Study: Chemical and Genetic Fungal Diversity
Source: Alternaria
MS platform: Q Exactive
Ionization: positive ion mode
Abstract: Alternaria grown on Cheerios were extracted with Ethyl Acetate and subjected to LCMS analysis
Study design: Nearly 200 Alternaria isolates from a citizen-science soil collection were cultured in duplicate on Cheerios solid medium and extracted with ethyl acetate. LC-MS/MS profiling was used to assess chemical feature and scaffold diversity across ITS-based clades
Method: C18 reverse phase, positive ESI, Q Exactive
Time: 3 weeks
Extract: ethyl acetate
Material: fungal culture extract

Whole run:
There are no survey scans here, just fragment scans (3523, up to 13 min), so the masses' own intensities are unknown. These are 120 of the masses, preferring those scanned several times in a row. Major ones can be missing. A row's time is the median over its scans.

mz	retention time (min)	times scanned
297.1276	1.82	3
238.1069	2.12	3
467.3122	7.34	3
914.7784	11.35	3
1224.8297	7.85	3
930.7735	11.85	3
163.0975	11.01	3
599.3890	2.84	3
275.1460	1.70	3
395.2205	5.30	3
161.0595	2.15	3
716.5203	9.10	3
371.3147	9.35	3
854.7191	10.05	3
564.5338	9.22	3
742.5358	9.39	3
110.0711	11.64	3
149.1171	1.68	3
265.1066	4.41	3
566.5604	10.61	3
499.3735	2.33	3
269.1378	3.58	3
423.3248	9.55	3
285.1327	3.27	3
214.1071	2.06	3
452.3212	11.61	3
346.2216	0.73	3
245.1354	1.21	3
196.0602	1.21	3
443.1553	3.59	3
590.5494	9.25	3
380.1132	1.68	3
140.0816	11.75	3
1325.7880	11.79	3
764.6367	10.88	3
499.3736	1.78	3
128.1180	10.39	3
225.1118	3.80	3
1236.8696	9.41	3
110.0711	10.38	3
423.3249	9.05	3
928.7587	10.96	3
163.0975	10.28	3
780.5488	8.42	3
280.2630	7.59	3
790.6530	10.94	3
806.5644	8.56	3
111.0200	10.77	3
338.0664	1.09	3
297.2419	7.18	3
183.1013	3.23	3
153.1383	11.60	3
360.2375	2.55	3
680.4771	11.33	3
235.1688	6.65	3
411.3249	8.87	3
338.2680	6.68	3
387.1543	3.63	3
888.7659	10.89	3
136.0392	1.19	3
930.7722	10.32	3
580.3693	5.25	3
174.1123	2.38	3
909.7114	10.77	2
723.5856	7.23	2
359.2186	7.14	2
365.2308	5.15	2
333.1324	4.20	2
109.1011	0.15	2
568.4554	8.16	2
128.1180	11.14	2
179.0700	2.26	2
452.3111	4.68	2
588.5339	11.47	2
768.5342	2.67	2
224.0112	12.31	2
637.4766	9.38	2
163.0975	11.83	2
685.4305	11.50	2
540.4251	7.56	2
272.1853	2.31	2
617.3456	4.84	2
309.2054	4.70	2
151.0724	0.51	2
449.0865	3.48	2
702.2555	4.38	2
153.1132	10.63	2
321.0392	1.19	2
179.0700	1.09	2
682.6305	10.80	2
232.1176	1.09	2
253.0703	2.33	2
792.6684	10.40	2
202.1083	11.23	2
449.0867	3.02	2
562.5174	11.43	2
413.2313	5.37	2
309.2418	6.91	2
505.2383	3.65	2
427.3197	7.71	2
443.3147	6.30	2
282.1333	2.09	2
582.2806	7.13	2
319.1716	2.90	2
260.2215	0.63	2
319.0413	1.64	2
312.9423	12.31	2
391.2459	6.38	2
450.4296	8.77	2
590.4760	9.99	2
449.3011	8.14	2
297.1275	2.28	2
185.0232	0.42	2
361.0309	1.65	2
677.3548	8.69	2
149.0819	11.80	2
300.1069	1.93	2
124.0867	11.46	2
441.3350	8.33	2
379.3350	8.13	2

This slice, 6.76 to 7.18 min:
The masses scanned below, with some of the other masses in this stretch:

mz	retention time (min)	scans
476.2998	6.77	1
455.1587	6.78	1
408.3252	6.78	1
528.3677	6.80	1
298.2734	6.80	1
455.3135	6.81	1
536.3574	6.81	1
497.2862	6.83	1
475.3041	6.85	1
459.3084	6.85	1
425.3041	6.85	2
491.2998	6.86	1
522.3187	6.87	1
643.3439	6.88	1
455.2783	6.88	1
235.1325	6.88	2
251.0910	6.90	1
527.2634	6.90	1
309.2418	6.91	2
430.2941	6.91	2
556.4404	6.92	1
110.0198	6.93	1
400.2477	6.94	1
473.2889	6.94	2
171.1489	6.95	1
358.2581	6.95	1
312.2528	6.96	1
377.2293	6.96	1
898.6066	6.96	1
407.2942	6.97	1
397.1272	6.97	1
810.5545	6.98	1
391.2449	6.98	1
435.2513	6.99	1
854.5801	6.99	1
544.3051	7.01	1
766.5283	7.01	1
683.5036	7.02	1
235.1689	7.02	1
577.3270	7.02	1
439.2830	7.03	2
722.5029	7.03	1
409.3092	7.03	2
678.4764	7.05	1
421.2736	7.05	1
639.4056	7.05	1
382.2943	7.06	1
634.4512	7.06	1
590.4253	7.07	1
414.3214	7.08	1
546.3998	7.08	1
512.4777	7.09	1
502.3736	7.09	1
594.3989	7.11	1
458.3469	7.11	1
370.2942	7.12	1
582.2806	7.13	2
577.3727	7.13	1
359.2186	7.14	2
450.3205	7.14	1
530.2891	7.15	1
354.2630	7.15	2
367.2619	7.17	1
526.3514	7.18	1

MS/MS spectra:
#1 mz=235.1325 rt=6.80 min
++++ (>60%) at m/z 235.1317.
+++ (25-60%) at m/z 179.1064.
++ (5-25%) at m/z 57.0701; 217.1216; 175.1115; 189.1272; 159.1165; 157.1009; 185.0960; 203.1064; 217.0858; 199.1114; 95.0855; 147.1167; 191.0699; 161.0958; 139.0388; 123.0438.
Ion formula C14H19O3+; adduct and structure open.
Peaks: 235.1317 = C14H19O3+ precursor; 217.1216 = C14H17O2+; 203.1064 = C13H15O2+; 199.1114 = C14H15O+; 191.0699 = C11H11O3+; 189.1272 = C13H17O+; 185.0960 = C13H13O+; 179.1064 = C11H15O2+; 175.1115 = C12H15O+; 161.0958 = C11H13O+; 159.1165 = C12H15+; 157.1009 = C12H13+; 147.1167 = C11H15+; 139.0388 = C7H7O3+; 123.0438 = C7H7O2+; 95.0855 = C7H11+; 57.0701 = C4H9+

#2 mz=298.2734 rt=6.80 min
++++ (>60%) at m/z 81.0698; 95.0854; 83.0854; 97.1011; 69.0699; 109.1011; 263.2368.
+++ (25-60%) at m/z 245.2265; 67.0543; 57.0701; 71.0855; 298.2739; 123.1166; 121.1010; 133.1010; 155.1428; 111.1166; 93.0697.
Ion formula C18H36NO2+; adduct and structure open.
Peaks: 298.2739 = C18H36NO2+ precursor; 263.2368 = C18H31O+; 245.2265 = C18H29+; 155.1428 = C10H19O+; 133.1010 = C10H13+; 123.1166 = C9H15+; 121.1010 = C9H13+; 111.1166 = C8H15+; 109.1011 = C8H13+; 97.1011 = C7H13+; 95.0854 = C7H11+; 93.0697 = C7H9+; 83.0854 = C6H11+; 81.0698 = C6H9+; 71.0855 = C5H11+; 69.0699 = C5H9+; 67.0543 = C5H7+; 57.0701 = C4H9+

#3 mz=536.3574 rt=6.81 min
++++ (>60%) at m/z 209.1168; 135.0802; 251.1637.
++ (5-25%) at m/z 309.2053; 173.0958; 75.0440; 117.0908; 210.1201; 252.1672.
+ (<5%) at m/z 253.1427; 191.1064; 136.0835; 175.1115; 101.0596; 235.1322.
Likely formula C30H46O7 ([M+NH4]+, ion C30H50NO7+). Likely class: Benzene and substituted derivatives.
Peaks: 309.2053 = C18H29O4+; 251.1637 = C15H23O3+; 209.1168 = C12H17O3+; 173.0958 = C12H13O+; 135.0802 = C9H11O+; 117.0908 = C6H13O2+; 75.0440 = C3H7O2+

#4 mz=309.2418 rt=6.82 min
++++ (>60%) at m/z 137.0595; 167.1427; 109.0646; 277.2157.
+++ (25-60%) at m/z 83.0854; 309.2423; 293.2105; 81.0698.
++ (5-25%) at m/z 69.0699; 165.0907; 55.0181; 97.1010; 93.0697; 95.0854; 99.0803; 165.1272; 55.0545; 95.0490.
Ion formula C19H33O3+; adduct and structure open.
Peaks: 309.2423 = C19H33O3+ precursor; 293.2105 = C18H29O3+; 277.2157 = C18H29O2+; 167.1427 = C11H19O+; 165.1272 = C11H17O+; 165.0907 = C10H13O2+; 137.0595 = C8H9O2+; 109.0646 = C7H9O+; 99.0803 = C6H11O+; 97.1010 = C7H13+; 95.0854 = C7H11+; 95.0490 = C6H7O+; 93.0697 = C7H9+; 83.0854 = C6H11+; 81.0698 = C6H9+; 69.0699 = C5H9+; 55.0545 = C4H7+; 55.0181 = C3H3O+

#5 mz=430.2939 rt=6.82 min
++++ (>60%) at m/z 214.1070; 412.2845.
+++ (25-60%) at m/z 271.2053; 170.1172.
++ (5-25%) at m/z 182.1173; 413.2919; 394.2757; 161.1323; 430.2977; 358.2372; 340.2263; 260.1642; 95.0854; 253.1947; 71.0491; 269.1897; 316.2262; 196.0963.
[M+H]+ of C26H39NO4; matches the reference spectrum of C12C=CC(C3(C)OC3C)C(C(=O)c3c(O)c(C(C)CC)n(C)c3O)C1C(C)CC(C)C2.
Peaks: 430.2977 = C26H40NO4+ precursor; 412.2845 = C26H38NO3+; 358.2372 = C22H32NO3+; 340.2263 = C22H30NO2+; 316.2262 = C20H30NO2+; 214.1070 = C10H16NO4+; 196.0963 = C10H14NO3+; 182.1173 = C10H16NO2+; 170.1172 = C9H16NO2+; 161.1323 = C12H17+; 95.0854 = C7H11+

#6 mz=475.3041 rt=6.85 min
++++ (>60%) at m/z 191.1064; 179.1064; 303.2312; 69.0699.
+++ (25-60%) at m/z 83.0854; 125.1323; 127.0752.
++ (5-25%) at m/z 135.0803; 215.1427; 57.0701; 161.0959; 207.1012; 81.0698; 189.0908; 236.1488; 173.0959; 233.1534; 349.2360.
Ion formula C28H43O6+; adduct and structure open. Likely class: Prenol lipids.
Peaks: 349.2360 = C21H33O4+; 303.2312 = C20H31O2+; 233.1534 = C15H21O2+; 215.1427 = C15H19O+; 207.1012 = C12H15O3+; 191.1064 = C12H15O2+; 189.0908 = C12H13O2+; 179.1064 = C11H15O2+; 173.0959 = C12H13O+; 161.0959 = C11H13O+; 135.0803 = C9H11O+; 127.0752 = C7H11O2+; 125.1323 = C9H17+; 83.0854 = C6H11+; 81.0698 = C6H9+; 69.0699 = C5H9+; 57.0701 = C4H9+

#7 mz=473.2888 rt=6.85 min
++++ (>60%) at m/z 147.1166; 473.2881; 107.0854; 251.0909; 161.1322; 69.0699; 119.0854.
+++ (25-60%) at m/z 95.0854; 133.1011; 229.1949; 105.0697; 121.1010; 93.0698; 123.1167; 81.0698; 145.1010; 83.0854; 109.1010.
Ion formula C28H41O6+; adduct and structure open.
Peaks: 473.2881 = C28H41O6+ precursor; 251.0909 = C13H15O5+; 229.1949 = C17H25+; 161.1322 = C12H17+; 147.1166 = C11H15+; 145.1010 = C11H13+; 133.1011 = C10H13+; 123.1167 = C9H15+; 121.1010 = C9H13+; 119.0854 = C9H11+; 109.1010 = C8H13+; 107.0854 = C8H11+; 105.0697 = C8H9+; 95.0854 = C7H11+; 93.0698 = C7H9+; 83.0854 = C6H11+; 81.0698 = C6H9+; 69.0699 = C5H9+

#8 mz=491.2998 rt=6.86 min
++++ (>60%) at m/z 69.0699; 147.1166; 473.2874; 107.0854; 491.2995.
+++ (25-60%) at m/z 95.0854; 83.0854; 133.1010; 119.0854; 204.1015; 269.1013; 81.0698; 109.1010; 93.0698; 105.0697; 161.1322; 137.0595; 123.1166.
Ion formula C28H43O7+; adduct and structure open.
Peaks: 491.2995 = C28H43O7+ precursor; 473.2874 = C28H41O6+; 269.1013 = C13H17O6+; 161.1322 = C12H17+; 147.1166 = C11H15+; 137.0595 = C8H9O2+; 133.1010 = C10H13+; 123.1166 = C9H15+; 119.0854 = C9H11+; 109.1010 = C8H13+; 107.0854 = C8H11+; 105.0697 = C8H9+; 95.0854 = C7H11+; 93.0698 = C7H9+; 83.0854 = C6H11+; 81.0698 = C6H9+; 69.0699 = C5H9+

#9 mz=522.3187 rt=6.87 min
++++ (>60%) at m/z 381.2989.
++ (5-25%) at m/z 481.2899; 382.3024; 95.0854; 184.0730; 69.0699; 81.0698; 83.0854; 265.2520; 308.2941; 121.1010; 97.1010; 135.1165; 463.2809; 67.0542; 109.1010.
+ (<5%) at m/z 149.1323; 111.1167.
Ion formula C25H49NO8P+; adduct and structure open. Likely class: Glycerophospholipids.
Peaks: 463.2809 = C23H44O7P+; 381.2989 = C23H41O4+; 308.2941 = C20H38NO+; 265.2520 = C18H33O+; 184.0730 = C5H15NO4P+; 149.1323 = C11H17+; 135.1165 = C10H15+; 121.1010 = C9H13+; 109.1010 = C8H13+; 97.1010 = C7H13+; 95.0854 = C7H11+; 83.0854 = C6H11+; 81.0698 = C6H9+; 69.0699 = C5H9+; 67.0542 = C5H7+

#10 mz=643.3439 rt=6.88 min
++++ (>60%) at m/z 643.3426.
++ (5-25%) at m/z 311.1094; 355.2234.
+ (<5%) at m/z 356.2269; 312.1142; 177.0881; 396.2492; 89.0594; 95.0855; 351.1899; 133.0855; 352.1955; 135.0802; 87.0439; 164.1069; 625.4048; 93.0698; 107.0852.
Likely formula C34H52O10 ([M+Na]+, ion C34H52NaO10+). Likely class: Prenol lipids.
Peaks: 643.3426 = C34H52NaO10+ precursor; 355.2234 = C21H32NaO3+; 311.1094 = C13H20NaO7+; 177.0881 = C9H14NaO2+; 95.0855 = C7H11+

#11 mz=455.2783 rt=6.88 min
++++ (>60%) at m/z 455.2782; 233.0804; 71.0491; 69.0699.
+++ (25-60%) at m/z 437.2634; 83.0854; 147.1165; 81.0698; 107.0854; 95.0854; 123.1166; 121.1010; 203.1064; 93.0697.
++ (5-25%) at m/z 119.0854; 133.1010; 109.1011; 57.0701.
Best ion formula, uncertain: C28H39O5+.
Peaks: 455.2782 = C28H39O5+ precursor; 233.0804 = C13H13O4+; 203.1064 = C13H15O2+; 147.1165 = C11H15+; 133.1010 = C10H13+; 123.1166 = C9H15+; 121.1010 = C9H13+; 119.0854 = C9H11+; 109.1011 = C8H13+; 107.0854 = C8H11+; 95.0854 = C7H11+; 93.0697 = C7H9+; 83.0854 = C6H11+; 81.0698 = C6H9+; 71.0491 = C4H7O+; 69.0699 = C5H9+; 57.0701 = C4H9+

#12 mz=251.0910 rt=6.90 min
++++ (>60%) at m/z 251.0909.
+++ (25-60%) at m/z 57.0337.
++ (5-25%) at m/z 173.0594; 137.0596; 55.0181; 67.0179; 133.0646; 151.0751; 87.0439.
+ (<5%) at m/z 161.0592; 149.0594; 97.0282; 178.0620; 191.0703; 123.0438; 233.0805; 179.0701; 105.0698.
Ion formula C13H15O5+; adduct and structure open.
Peaks: 251.0909 = C13H15O5+ precursor; 233.0805 = C13H13O4+; 191.0703 = C11H11O3+; 179.0701 = C10H11O3+; 178.0620 = C10H10O3+•; 173.0594 = C11H9O2+; 161.0592 = C10H9O2+; 151.0751 = C9H11O2+; 149.0594 = C9H9O2+; 137.0596 = C8H9O2+; 133.0646 = C9H9O+; 123.0438 = C7H7O2+; 105.0698 = C8H9+; 97.0282 = C5H5O2+; 87.0439 = C4H7O2+; 67.0179 = C4H3O+; 57.0337 = C3H5O+; 55.0181 = C3H3O+

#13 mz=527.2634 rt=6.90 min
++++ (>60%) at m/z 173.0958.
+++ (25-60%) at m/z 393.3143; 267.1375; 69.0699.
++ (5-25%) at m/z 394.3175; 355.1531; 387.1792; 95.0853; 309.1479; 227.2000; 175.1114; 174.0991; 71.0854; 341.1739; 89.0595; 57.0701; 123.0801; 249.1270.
Small ions: 123.0801 C8H11O+, 95.0853 C7H11+, 89.0595 C4H9O2+, 71.0854 C5H11+, 69.0699 C5H9+, 57.0701 C4H9+. No confident formula. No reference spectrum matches.

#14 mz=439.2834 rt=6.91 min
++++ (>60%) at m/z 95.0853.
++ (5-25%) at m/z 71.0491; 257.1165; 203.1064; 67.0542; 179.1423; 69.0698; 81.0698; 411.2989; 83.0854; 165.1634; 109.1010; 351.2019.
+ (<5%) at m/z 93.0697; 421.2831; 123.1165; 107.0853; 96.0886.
Likely formula C28H38O4 ([M+H]+, ion C28H39O4+).
Peaks: 257.1165 = C16H17O3+; 203.1064 = C13H15O2+; 179.1423 = C12H19O+; 165.1634 = C12H21+; 123.1165 = C9H15+; 109.1010 = C8H13+; 107.0853 = C8H11+; 95.0853 = C7H11+; 93.0697 = C7H9+; 83.0854 = C6H11+; 81.0698 = C6H9+; 71.0491 = C4H7O+; 69.0698 = C5H9+; 67.0542 = C5H7+

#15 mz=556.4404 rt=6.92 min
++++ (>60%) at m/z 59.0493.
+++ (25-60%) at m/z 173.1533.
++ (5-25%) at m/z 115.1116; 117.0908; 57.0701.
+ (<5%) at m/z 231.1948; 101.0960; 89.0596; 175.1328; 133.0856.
Likely formula C28H58O9 ([M+NH4]+, ion C28H62NO9+). Likely class: Organooxygen compounds.
Candidates for C28H58O9 [M+NH4]+, with the chance of each: CCCCOCC(C)OCC(C)OCC(C)OCC(C)OCC(C)OCC(C)OCC(C)OCC(C)O: 49%; CCCCOC(C)COC(C)COC(C)COC(C)COC(C)COC(C)COC(C)COC(C)CO: 8%; not listed: 43%
Peaks: 231.1948 = C13H27O3+; 173.1533 = C10H21O2+; 117.0908 = C6H13O2+; 115.1116 = C7H15O+; 59.0493 = C3H7O+; 57.0701 = C4H9+

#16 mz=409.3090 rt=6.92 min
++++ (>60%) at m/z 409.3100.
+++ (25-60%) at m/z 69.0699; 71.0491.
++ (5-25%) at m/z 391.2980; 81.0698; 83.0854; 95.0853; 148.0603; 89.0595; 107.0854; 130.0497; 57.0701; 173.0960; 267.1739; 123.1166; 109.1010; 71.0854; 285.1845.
Ion formula C28H41O2+; adduct and structure open.
Peaks: 409.3100 = C28H41O2+ precursor; 391.2980 = C28H39O+; 285.1845 = C19H25O2+; 267.1739 = C19H23O+; 173.0960 = C12H13O+; 123.1166 = C9H15+; 109.1010 = C8H13+; 107.0854 = C8H11+; 95.0853 = C7H11+; 83.0854 = C6H11+; 81.0698 = C6H9+; 71.0854 = C5H11+; 71.0491 = C4H7O+; 69.0699 = C5H9+; 57.0701 = C4H9+

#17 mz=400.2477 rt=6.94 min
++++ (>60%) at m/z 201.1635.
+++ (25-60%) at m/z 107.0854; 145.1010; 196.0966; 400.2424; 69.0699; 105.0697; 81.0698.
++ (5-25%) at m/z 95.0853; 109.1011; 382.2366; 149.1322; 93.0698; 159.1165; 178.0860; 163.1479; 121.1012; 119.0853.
C24H33NO4, [M+H]+: Altersetin or an isomer (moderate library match). CC=CC=CC1C=CC2CC(C)CCC2C1(C)C(O)=C1C(=O)C(C(C)O)N=C1O The isomer CC=CC=CC1C=CC2CC(C)CCC2C1(C)C(=O)c1c(O)[nH]c(C(C)O)c1O fits about as well. Class: Organoheterocyclic compounds / Pyrrolines.
Peaks: 382.2366 = C24H32NO3+; 201.1635 = C15H21+; 196.0966 = C10H14NO3+; 178.0860 = C10H12NO2+; 163.1479 = C12H19+; 159.1165 = C12H15+; 145.1010 = C11H13+; 121.1012 = C9H13+; 119.0853 = C9H11+; 109.1011 = C8H13+; 107.0854 = C8H11+; 105.0697 = C8H9+; 95.0853 = C7H11+; 93.0698 = C7H9+; 81.0698 = C6H9+

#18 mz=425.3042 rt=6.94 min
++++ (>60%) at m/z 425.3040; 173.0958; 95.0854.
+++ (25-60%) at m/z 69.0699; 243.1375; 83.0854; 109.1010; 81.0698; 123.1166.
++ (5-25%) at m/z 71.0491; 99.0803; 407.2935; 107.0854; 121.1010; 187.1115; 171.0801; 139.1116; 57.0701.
Ion formula C28H41O3+; adduct and structure open. Possibly formed in the source.
Peaks: 425.3040 = C28H41O3+ precursor; 407.2935 = C28H39O2+; 243.1375 = C16H19O2+; 187.1115 = C13H15O+; 173.0958 = C12H13O+; 171.0801 = C12H11O+; 139.1116 = C9H15O+; 123.1166 = C9H15+; 121.1010 = C9H13+; 109.1010 = C8H13+; 107.0854 = C8H11+; 99.0803 = C6H11O+; 95.0854 = C7H11+; 83.0854 = C6H11+; 81.0698 = C6H9+; 71.0491 = C4H7O+; 69.0699 = C5H9+; 57.0701 = C4H9+

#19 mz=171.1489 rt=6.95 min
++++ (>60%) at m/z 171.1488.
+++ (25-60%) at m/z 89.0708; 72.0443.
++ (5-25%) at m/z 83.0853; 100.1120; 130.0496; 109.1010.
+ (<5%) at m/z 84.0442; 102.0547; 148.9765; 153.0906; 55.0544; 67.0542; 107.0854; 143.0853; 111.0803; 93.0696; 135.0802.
[M+H]+ of C9H18N2O; best candidate, uncertain: 3-Cyclohexyl-1,1-dimethylurea, CN(C)C(=O)NC1CCCCC1.
Candidates for C9H18N2O [M+H]+, with the chance of each: 3-Cyclohexyl-1,1-dimethylurea, CN(C)C(=O)NC1CCCCC1: 63%; not listed: 37%
Peaks: 171.1488 = C9H19N2O+ precursor; 109.1010 = C8H13+; 100.1120 = C6H14N+; 89.0708 = C3H9N2O+; 84.0442 = C4H6NO+; 83.0853 = C6H11+; 72.0443 = C3H6NO+; 67.0542 = C5H7+; 55.0544 = C4H7+

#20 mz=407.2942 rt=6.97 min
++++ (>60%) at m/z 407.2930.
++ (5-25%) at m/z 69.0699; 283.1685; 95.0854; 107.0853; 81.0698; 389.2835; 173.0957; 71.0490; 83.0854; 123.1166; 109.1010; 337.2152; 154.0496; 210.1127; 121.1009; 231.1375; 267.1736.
Best ion formula, uncertain: C28H39O2+. Possibly formed in the source.
Peaks: 407.2930 = C28H39O2+ precursor; 389.2835 = C28H37O+; 337.2152 = C23H29O2+; 283.1685 = C19H23O2+; 267.1736 = C19H23O+; 231.1375 = C15H19O2+; 173.0957 = C12H13O+; 123.1166 = C9H15+; 121.1009 = C9H13+; 109.1010 = C8H13+; 107.0853 = C8H11+; 95.0854 = C7H11+; 83.0854 = C6H11+; 81.0698 = C6H9+; 71.0490 = C4H7O+; 69.0699 = C5H9+

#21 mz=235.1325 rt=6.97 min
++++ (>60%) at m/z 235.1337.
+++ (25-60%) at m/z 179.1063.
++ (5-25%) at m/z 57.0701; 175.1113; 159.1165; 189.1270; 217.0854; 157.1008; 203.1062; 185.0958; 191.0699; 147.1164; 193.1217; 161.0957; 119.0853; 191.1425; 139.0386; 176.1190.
Ion formula C14H19O3+; adduct and structure open.
Peaks: 235.1337 = C14H19O3+ precursor; 203.1062 = C13H15O2+; 193.1217 = C12H17O2+; 191.1425 = C13H19O+; 191.0699 = C11H11O3+; 189.1270 = C13H17O+; 185.0958 = C13H13O+; 179.1063 = C11H15O2+; 176.1190 = C12H16O+•; 175.1113 = C12H15O+; 161.0957 = C11H13O+; 159.1165 = C12H15+; 157.1008 = C12H13+; 147.1164 = C11H15+; 139.0386 = C7H7O3+; 119.0853 = C9H11+; 57.0701 = C4H9+

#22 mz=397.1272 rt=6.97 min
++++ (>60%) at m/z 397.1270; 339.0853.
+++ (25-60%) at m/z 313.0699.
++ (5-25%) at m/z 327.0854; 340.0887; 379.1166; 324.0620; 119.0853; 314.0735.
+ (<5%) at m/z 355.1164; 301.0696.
Ion formula C22H21O7+; adduct and structure open. Likely class: Anthracenes.
Peaks: 397.1270 = C22H21O7+ precursor; 379.1166 = C22H19O6+; 355.1164 = C20H19O6+; 339.0853 = C19H15O6+; 327.0854 = C18H15O6+; 313.0699 = C17H13O6+; 119.0853 = C9H11+

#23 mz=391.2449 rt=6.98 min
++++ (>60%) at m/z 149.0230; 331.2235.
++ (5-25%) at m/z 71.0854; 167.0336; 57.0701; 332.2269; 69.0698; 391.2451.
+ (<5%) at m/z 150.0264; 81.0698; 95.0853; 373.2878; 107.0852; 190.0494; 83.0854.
Likely formula C21H36O5 ([M+Na]+, ion C21H36NaO5+).
Candidates for C21H36O5 [M+Na]+, with the chance of each: 1,2r-diacetoxy-4r-hydroxy-n-heptadeca-16-yne, C#CCCCCCCCCCCCC(O)CC(COC(C)=O)OC(C)=O: 10%; [(2R,4R)-2-acetyloxy-1-hydroxyheptadec-16-yn-4-yl] acetate, C#CCCCCCCCCCCCC(CC(CO)OC(C)=O)OC(C)=O: 10%; 1,4r-diacetoxy-2r-hydroxy-n-heptadec-16-yne, C#CCCCCCCCCCCCC(CC(O)COC(C)=O)OC(C)=O: 4%; not listed: 76%
Peaks: 391.2451 = C21H36NaO5+ precursor; 331.2235 = C19H32NaO3+; 167.0336 = C8H7O4+; 149.0230 = C8H5O3+; 71.0854 = C5H11+; 69.0698 = C5H9+; 57.0701 = C4H9+

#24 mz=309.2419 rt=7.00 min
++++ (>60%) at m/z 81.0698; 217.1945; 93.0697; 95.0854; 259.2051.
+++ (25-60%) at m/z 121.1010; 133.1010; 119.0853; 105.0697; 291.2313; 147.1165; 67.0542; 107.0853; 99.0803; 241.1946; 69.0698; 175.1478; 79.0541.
Ion formula C19H33O3+; adduct and structure open.
Peaks: 291.2313 = C19H31O2+; 259.2051 = C18H27O+; 241.1946 = C18H25+; 217.1945 = C16H25+; 175.1478 = C13H19+; 147.1165 = C11H15+; 133.1010 = C10H13+; 121.1010 = C9H13+; 119.0853 = C9H11+; 107.0853 = C8H11+; 105.0697 = C8H9+; 99.0803 = C6H11O+; 95.0854 = C7H11+; 93.0697 = C7H9+; 81.0698 = C6H9+; 79.0541 = C6H7+; 69.0698 = C5H9+; 67.0542 = C5H7+

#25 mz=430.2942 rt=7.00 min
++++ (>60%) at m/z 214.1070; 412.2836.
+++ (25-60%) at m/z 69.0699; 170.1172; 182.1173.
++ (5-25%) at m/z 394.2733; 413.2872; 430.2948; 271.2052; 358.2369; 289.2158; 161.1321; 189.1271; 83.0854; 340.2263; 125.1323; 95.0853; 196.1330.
[M+H]+ of C26H39NO4; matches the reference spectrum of CCC(C)c1c(O)c(C(=O)C2C3C(C)CC(C)CC3C=CC2C2(C)OC2C)c(O)n1C.
Peaks: 430.2948 = C26H40NO4+ precursor; 412.2836 = C26H38NO3+; 394.2733 = C26H36NO2+; 358.2369 = C22H32NO3+; 340.2263 = C22H30NO2+; 214.1070 = C10H16NO4+; 196.1330 = C11H18NO2+; 189.1271 = C13H17O+; 182.1173 = C10H16NO2+; 170.1172 = C9H16NO2+; 161.1321 = C12H17+; 95.0853 = C7H11+; 69.0699 = C5H9+

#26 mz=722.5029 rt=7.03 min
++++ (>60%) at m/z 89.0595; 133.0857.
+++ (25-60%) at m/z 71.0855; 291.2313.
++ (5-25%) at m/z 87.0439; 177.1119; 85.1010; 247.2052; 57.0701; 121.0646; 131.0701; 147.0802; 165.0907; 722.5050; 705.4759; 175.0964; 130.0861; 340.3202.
[M+NH4]+ of C37H68O12; a weak lead is CCCCCCCCCc1ccc(OCCOCCOCCOCCOCCOCCOCCOCCOCCOCCOCCO)cc1 or something close to it. Likely class: Phenol ethers.
Candidates for C37H68O12 [M+NH4]+, with the chance of each: CCCCCCCCCc1ccc(OCCOCCOCCOCCOCCOCCOCCOCCOCCOCCOCCO)cc1: 37%; CCCCCCC(C)(C)c1ccc(OCCOCCOCCOCCOCCOCCOCCOCCOCCOCCOCCO)cc1: 11%; CCC(C)CCC(CC)c1ccc(OCCOCCOCCOCCOCCOCCOCCOCCOCCOCCOCCO)cc1: 6%; not listed: 46%
Peaks: 722.5050 = C37H72NO12+ precursor; 705.4759 = C37H69O12+; 340.3202 = C21H42NO2+; 291.2313 = C19H31O2+; 247.2052 = C17H27O+; 177.1119 = C8H17O4+; 175.0964 = C8H15O4+; 165.0907 = C10H13O2+; 147.0802 = C10H11O+; 133.0857 = C6H13O3+; 131.0701 = C6H11O3+; 121.0646 = C8H9O+; 89.0595 = C4H9O2+; 87.0439 = C4H7O2+; 85.1010 = C6H13+; 71.0855 = C5H11+; 57.0701 = C4H9+

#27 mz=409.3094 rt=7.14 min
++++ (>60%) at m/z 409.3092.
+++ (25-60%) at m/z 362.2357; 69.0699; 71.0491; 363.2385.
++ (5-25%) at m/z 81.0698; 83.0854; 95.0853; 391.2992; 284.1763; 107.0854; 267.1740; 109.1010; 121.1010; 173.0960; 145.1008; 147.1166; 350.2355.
Best ion formula, uncertain: C28H41O2+.
Peaks: 409.3092 = C28H41O2+ precursor; 391.2992 = C28H39O+; 284.1763 = C19H24O2+•; 267.1740 = C19H23O+; 173.0960 = C12H13O+; 147.1166 = C11H15+; 145.1008 = C11H13+; 121.1010 = C9H13+; 109.1010 = C8H13+; 107.0854 = C8H11+; 95.0853 = C7H11+; 83.0854 = C6H11+; 81.0698 = C6H9+; 71.0491 = C4H7O+; 69.0699 = C5H9+

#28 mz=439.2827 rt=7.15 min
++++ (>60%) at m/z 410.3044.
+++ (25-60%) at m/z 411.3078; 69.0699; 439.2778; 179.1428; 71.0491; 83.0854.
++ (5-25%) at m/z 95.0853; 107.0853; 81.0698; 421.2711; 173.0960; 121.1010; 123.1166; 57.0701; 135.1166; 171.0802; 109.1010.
Ion formula C28H39O4+; adduct and structure open. This scan alone may not settle the call.
Peaks: 179.1428 = C12H19O+; 173.0960 = C12H13O+; 171.0802 = C12H11O+; 135.1166 = C10H15+; 123.1166 = C9H15+; 121.1010 = C9H13+; 109.1010 = C8H13+; 107.0853 = C8H11+; 95.0853 = C7H11+; 83.0854 = C6H11+; 81.0698 = C6H9+; 71.0491 = C4H7O+; 69.0699 = C5H9+; 57.0701 = C4H9+

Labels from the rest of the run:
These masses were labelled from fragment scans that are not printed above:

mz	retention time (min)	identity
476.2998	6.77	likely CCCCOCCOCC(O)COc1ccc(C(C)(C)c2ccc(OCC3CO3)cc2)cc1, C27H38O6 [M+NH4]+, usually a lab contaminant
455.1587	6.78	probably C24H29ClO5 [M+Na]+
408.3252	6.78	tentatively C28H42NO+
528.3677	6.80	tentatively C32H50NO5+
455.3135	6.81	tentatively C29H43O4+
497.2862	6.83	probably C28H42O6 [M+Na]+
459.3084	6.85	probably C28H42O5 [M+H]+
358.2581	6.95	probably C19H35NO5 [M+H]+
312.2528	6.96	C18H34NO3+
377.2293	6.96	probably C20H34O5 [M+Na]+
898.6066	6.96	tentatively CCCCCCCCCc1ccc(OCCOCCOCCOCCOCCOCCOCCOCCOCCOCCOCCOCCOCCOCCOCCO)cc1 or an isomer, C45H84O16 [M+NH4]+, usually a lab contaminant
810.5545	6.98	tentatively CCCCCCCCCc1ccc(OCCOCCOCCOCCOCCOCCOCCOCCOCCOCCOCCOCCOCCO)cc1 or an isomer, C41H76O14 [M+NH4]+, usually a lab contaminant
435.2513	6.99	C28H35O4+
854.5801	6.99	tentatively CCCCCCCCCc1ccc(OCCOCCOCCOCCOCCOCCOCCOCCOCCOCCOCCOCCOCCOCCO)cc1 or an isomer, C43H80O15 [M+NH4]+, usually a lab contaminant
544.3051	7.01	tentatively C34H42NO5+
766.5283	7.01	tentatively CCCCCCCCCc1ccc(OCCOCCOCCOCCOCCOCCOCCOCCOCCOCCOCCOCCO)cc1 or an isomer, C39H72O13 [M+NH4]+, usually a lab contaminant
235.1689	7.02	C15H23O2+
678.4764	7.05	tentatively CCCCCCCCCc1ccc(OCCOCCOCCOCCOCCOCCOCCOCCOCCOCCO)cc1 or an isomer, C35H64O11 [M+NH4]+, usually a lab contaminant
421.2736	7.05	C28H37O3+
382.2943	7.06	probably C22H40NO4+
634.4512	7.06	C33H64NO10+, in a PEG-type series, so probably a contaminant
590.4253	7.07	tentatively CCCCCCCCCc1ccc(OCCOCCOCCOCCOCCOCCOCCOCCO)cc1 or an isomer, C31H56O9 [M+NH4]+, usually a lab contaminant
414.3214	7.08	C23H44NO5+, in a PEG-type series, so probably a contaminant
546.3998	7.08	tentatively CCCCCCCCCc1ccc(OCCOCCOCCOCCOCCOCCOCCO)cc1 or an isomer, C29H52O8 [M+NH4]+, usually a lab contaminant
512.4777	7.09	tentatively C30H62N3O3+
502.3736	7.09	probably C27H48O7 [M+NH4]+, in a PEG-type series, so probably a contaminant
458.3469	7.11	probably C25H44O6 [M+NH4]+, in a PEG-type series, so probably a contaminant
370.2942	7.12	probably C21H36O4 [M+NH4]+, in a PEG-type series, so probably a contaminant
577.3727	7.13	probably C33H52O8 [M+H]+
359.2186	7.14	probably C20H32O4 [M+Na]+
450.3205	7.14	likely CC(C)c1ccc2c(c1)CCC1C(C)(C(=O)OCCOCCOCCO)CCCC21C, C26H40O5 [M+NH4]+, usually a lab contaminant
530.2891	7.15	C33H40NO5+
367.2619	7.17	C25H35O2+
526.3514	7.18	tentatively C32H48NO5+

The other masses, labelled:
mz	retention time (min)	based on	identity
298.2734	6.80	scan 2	C18H36NO2+
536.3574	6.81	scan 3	probably C30H46O7 [M+NH4]+
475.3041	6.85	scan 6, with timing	probably [M+H]+ of the molecule that gives 497.2862 (C28H42O6)
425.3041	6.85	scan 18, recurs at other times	C28H41O3+ (perhaps background, or a peak's tail)
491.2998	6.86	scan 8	C28H43O7+
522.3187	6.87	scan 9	C25H49NO8P+
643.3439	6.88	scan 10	probably C34H52O10 [M+Na]+
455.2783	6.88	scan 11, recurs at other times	tentatively C28H39O5+ (perhaps background, or a peak's tail)
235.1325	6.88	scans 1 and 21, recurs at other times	C14H19O3+ (perhaps background, or a peak's tail)
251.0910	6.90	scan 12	C13H15O5+
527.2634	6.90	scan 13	no label
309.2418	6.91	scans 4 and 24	C19H33O3+
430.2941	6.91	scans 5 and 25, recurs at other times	putatively CCC(C)c1c(O)c(C(=O)C2C3C(C)CC(C)CC3C=CC2C2(C)OC2C)c(O)n1C, C26H39NO4 [M+H]+ (perhaps background, or a peak's tail)
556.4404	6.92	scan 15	probably C28H58O9 [M+NH4]+
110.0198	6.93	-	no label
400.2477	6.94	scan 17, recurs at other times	tentatively Altersetin or an isomer, C24H33NO4 [M+H]+ (perhaps background, or a peak's tail)
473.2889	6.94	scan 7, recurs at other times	C28H41O6+ (perhaps background, or a peak's tail)
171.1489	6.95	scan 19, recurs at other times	tentatively 3-Cyclohexyl-1,1-dimethylurea, C9H18N2O [M+H]+ (perhaps background, or a peak's tail)
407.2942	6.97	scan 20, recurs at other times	tentatively C28H39O2+ (perhaps background, or a peak's tail)
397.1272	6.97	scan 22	C22H21O7+
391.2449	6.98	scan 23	probably C21H36O5 [M+Na]+
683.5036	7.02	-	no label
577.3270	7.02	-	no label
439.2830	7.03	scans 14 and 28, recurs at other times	probably C28H38O4 [M+H]+ (perhaps background, or a peak's tail)
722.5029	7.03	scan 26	tentatively CCCCCCCCCc1ccc(OCCOCCOCCOCCOCCOCCOCCOCCOCCOCCOCCO)cc1 or an isomer, C37H68O12 [M+NH4]+, usually a lab contaminant
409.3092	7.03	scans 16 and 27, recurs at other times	C28H41O2+ (perhaps background, or a peak's tail)
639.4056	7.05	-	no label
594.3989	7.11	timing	probably [M+NH4]+ of the molecule that gives 577.3727 (C33H52O8)
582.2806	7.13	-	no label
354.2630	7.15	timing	probably [M+NH4]+ of the molecule that gives 359.2186 (C20H32O4)

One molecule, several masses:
- At 6.83 min, 2 masses probably come from one molecule, C28H42O6: 497.2862 [M+Na]+ and 475.3041 [M+H]+.
- At 7.13 min, 2 masses probably come from one molecule, C33H52O8: 577.3727 [M+H]+ and 594.3989 [M+NH4]+.
- At 7.14 min, 2 masses probably come from one molecule, C20H32O4: 359.2186 [M+Na]+ and 354.2630 [M+NH4]+.